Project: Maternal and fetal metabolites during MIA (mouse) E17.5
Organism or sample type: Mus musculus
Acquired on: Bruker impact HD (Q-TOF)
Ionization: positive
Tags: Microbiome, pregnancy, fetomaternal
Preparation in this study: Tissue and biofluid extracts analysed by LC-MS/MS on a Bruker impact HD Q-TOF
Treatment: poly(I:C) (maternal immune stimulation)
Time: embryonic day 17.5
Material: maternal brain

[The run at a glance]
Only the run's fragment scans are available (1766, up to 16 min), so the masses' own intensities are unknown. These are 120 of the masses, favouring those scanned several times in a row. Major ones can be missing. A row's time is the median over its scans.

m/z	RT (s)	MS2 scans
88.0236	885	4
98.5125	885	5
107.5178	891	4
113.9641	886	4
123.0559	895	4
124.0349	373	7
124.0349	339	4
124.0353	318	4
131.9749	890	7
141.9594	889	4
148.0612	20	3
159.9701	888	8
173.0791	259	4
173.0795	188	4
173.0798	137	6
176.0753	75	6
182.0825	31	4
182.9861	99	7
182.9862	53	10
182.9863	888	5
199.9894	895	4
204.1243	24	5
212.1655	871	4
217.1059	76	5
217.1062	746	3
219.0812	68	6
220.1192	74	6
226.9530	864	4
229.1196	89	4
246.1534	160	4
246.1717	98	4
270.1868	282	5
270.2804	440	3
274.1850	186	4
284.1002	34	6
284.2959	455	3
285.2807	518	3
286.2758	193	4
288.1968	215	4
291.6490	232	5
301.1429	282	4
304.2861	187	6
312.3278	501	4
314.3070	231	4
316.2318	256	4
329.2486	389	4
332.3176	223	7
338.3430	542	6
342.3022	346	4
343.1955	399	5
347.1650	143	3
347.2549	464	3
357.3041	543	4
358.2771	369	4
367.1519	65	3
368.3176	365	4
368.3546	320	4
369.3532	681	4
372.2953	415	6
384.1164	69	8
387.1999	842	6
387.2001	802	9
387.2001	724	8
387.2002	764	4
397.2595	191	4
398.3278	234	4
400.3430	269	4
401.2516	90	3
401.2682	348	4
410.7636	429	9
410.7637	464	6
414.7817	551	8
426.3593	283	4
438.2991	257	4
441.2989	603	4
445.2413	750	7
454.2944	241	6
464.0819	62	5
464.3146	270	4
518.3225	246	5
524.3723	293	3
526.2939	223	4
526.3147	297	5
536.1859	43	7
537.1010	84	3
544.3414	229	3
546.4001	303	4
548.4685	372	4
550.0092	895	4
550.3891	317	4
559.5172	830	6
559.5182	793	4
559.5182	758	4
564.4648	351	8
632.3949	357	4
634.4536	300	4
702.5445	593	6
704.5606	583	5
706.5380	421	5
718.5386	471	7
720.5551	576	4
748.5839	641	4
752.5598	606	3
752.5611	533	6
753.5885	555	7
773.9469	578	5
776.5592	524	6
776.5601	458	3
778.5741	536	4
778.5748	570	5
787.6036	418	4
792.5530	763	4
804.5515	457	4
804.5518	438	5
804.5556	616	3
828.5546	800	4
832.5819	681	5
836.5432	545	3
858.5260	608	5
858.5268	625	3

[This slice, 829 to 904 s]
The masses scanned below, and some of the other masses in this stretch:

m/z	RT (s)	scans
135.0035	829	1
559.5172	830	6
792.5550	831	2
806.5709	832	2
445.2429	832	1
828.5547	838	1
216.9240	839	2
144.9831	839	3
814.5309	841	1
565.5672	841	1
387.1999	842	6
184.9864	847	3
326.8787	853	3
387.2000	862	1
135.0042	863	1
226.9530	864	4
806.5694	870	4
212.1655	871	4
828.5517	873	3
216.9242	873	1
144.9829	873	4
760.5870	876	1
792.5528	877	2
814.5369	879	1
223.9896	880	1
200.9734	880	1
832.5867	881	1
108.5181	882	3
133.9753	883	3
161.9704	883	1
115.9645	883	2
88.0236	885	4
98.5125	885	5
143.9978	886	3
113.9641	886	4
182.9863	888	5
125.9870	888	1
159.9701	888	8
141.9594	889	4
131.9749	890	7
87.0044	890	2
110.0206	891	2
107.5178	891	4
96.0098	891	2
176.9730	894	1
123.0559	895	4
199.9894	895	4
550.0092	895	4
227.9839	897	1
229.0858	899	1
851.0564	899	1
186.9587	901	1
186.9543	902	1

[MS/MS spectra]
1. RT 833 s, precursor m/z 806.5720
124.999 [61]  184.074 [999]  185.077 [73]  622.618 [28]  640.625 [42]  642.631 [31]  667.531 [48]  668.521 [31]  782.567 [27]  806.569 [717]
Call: Fragments are those of a phosphatidylcholine. Mass fits PC 38:6, C46H80NO8P, as [M+H]+.

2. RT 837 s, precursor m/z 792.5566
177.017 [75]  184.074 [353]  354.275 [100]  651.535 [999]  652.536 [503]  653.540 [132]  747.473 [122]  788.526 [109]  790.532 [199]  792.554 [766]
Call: The ion is C45H79NO8P+. Class: Glycerophospholipids.

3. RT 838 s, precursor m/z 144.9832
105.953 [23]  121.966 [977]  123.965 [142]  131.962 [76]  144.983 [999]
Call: Likely inorganic or metal-containing ion.

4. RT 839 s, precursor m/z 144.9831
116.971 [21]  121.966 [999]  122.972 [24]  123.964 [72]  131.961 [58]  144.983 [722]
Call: Likely inorganic or metal-containing ion.

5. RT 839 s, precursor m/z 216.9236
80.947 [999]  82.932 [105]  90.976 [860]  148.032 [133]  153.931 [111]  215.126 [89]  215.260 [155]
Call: Probably not a sample metabolite as such: salt cluster ion, C2H2O4ClNa4+.

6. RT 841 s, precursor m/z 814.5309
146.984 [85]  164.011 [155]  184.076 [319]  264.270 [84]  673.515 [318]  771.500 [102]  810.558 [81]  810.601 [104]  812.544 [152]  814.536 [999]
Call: Tentative composition C45H78NNaO8P+. This ion alone may not settle the call.

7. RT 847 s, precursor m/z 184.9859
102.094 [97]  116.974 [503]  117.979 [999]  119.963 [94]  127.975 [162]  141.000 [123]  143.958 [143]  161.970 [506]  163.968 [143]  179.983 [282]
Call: Likely inorganic or metal-containing ion.

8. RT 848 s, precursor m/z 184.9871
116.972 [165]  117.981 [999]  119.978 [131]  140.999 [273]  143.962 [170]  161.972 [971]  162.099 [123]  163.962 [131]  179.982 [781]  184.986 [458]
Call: Likely inorganic or metal-containing ion.

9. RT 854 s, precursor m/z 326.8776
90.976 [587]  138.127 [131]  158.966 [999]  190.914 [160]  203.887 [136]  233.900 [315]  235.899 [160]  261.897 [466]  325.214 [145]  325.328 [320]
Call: Likely inorganic or metal-containing ion. A better scan would help confirm this.

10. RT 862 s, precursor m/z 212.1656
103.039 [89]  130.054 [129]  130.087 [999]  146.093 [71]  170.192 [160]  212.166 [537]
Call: The ion is C12H22NO2+. A better scan would help confirm this.
Candidates for C12H21NO2 [M+H]+, with the chance of each:
1-cyclohexylpiperidine-2-carboxylic acid, O=C(O)C1CCCCN1C1CCCCC1 22%
1-(cyclohexylamino)cyclopentane-1-carboxylic acid, O=C(O)C1(NC2CCCCC2)CCCC1 18%
cyclohexyl piperidine-2-carboxylate, O=C(OC1CCCCC1)C1CCCCN1 4%
none of these 56%

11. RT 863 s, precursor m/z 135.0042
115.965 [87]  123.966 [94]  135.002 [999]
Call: Likely inorganic or metal-containing ion.

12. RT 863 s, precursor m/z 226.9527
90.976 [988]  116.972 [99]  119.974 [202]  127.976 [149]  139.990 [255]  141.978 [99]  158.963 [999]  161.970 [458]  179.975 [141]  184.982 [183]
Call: Likely salt cluster ion.

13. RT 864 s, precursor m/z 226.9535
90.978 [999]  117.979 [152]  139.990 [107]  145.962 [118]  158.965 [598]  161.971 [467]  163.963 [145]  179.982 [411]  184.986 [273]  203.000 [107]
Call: Likely salt cluster ion. A better scan would help confirm this.

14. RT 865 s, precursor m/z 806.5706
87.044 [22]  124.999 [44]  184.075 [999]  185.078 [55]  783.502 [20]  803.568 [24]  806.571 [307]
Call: [M+H]+ of PC 38:6, C46H80NO8P (rule-based lipid annotation).

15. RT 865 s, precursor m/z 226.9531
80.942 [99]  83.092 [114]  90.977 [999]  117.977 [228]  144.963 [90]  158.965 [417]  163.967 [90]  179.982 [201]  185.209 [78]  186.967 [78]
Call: Likely salt cluster ion.

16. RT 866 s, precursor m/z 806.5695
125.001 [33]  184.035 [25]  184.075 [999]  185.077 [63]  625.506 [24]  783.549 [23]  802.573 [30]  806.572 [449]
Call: [M+H]+ of PC 38:6, C46H80NO8P (rule-based lipid annotation).

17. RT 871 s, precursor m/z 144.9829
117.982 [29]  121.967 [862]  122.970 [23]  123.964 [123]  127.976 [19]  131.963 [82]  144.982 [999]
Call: Likely inorganic or metal-containing ion.

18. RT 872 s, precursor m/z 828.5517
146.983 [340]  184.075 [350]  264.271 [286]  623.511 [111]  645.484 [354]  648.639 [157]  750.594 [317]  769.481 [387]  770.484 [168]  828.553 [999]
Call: Tentative composition C46H80NNaO8P+.

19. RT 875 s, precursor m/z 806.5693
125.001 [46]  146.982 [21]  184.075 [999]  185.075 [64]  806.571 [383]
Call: Ion C46H81NO8P+, likely [M+H]+ of C46H80NO8P; structure open. Class: Glycerophospholipids.

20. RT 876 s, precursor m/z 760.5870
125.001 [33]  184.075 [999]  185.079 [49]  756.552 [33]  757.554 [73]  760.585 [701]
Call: PC 34:1, C42H82NO8P, [M+H]+; phosphatidylcholine by its class-specific fragments. Only the total of carbons and double bonds is known.

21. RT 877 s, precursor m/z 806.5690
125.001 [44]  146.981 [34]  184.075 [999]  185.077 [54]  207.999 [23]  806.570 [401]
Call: Ion C46H81NO8P+, likely [M+H]+ of C46H80NO8P; structure open. Class: Glycerophospholipids.

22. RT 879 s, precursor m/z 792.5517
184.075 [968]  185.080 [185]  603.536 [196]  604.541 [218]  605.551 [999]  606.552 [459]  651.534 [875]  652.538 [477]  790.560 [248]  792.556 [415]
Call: The ion is C45H79NO8P+. Class: Glycerophospholipids.

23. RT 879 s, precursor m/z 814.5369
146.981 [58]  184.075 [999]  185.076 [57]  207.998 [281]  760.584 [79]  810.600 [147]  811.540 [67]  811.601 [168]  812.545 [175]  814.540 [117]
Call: The ion is C45H78NNaO8P+. Class: Glycerophospholipids. A better scan would help confirm this.

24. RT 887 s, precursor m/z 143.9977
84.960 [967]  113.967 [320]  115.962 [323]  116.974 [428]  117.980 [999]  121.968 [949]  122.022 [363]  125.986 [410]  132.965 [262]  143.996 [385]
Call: Likely inorganic or metal-containing ion.

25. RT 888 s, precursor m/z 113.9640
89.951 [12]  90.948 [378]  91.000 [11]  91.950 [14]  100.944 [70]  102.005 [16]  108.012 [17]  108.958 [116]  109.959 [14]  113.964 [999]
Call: Likely inorganic or metal-containing ion.

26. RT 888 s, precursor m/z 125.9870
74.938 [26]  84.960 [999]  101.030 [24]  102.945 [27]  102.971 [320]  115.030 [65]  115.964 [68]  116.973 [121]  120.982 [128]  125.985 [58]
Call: Likely inorganic or metal-containing ion.

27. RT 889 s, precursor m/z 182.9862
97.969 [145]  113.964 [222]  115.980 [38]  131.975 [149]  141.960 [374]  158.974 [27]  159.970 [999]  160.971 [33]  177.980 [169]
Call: Likely inorganic or metal-containing ion.

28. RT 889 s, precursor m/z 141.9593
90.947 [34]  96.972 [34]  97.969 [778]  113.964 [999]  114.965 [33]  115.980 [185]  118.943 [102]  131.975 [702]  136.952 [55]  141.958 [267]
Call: Likely inorganic or metal-containing ion.

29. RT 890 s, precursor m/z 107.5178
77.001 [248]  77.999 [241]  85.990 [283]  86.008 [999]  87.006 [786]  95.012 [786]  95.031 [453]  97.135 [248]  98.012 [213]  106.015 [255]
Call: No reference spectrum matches. No confident formula.

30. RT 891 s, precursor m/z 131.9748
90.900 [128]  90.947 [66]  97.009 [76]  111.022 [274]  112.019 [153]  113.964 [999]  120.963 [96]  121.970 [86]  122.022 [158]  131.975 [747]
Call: Likely inorganic or metal-containing ion.

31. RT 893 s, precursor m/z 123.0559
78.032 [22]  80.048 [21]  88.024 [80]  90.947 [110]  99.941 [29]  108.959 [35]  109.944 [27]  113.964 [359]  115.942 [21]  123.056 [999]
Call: Tentative composition C6H7N2O+.

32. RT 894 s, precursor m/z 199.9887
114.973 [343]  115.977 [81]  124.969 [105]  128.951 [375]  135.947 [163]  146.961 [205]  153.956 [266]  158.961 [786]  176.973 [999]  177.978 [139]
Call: Likely inorganic or metal-containing ion.

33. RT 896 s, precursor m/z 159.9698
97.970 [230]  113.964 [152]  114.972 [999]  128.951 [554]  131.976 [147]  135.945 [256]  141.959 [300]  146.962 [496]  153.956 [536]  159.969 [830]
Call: Likely inorganic or metal-containing ion.

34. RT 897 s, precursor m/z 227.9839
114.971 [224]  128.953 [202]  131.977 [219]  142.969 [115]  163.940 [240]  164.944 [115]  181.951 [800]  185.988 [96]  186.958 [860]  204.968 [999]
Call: Likely inorganic or metal-containing ion.

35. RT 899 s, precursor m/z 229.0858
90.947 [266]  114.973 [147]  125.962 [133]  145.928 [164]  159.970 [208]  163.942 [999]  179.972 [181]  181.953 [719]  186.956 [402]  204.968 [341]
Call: Tentative composition C14H13O3+. The call may need more than this one scan. Much of the strong signal is not assigned to this ion.

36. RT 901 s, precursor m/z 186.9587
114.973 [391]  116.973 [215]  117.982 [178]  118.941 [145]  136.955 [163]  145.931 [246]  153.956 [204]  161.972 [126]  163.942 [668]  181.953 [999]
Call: Likely inorganic or metal-containing ion. A better scan would help confirm this.

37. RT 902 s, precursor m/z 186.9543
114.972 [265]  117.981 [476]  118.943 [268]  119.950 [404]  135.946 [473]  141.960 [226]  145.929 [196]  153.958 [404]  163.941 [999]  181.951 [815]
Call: Likely inorganic or metal-containing ion.

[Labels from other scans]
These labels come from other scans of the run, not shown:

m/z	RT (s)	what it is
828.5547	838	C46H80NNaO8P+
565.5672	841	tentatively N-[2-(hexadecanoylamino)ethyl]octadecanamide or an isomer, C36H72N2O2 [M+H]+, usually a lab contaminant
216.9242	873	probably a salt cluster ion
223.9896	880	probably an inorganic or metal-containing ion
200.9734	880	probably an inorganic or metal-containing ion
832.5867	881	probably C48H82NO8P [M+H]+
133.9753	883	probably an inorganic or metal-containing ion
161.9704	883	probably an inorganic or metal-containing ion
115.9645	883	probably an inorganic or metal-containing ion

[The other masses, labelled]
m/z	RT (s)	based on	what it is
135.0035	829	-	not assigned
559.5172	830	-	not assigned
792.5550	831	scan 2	C45H79NO8P+
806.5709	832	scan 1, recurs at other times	PC 38:6, C46H80NO8P [M+H]+ (perhaps background, or a peak's tail)
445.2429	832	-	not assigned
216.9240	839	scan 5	probably a salt cluster ion
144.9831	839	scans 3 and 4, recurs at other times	probably an inorganic or metal-containing ion (perhaps background, or a peak's tail)
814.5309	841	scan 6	tentatively C45H78NNaO8P+
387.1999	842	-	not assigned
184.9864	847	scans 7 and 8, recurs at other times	probably an inorganic or metal-containing ion (perhaps background, or a peak's tail)
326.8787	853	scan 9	probably an inorganic or metal-containing ion
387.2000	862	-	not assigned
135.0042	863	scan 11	probably an inorganic or metal-containing ion
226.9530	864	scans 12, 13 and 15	probably a salt cluster ion
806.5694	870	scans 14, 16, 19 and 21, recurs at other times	PC 38:6, C46H80NO8P [M+H]+ (perhaps background, or a peak's tail)
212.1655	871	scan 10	probably C12H22NO2+
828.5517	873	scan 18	tentatively C46H80NNaO8P+
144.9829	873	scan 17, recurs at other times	probably an inorganic or metal-containing ion (perhaps background, or a peak's tail)
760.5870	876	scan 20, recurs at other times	PC 34:1, C42H82NO8P [M+H]+ (perhaps background, or a peak's tail)
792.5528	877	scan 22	C45H79NO8P+
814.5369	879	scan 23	probably C45H78NNaO8P+
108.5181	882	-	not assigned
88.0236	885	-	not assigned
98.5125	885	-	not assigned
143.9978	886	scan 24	probably an inorganic or metal-containing ion
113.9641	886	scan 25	probably an inorganic or metal-containing ion
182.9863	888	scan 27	probably an inorganic or metal-containing ion
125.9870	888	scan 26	probably an inorganic or metal-containing ion
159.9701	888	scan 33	probably an inorganic or metal-containing ion
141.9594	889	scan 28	probably an inorganic or metal-containing ion
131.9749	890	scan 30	probably an inorganic or metal-containing ion
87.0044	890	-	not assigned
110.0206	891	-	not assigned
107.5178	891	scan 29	not assigned
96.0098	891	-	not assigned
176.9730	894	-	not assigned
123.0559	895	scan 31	tentatively C6H7N2O+
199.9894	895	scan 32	probably an inorganic or metal-containing ion
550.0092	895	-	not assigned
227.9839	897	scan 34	probably an inorganic or metal-containing ion
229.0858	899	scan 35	tentatively C14H13O3+ (the spectrum may be mixed)
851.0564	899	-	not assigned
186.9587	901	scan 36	probably an inorganic or metal-containing ion
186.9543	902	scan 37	probably an inorganic or metal-containing ion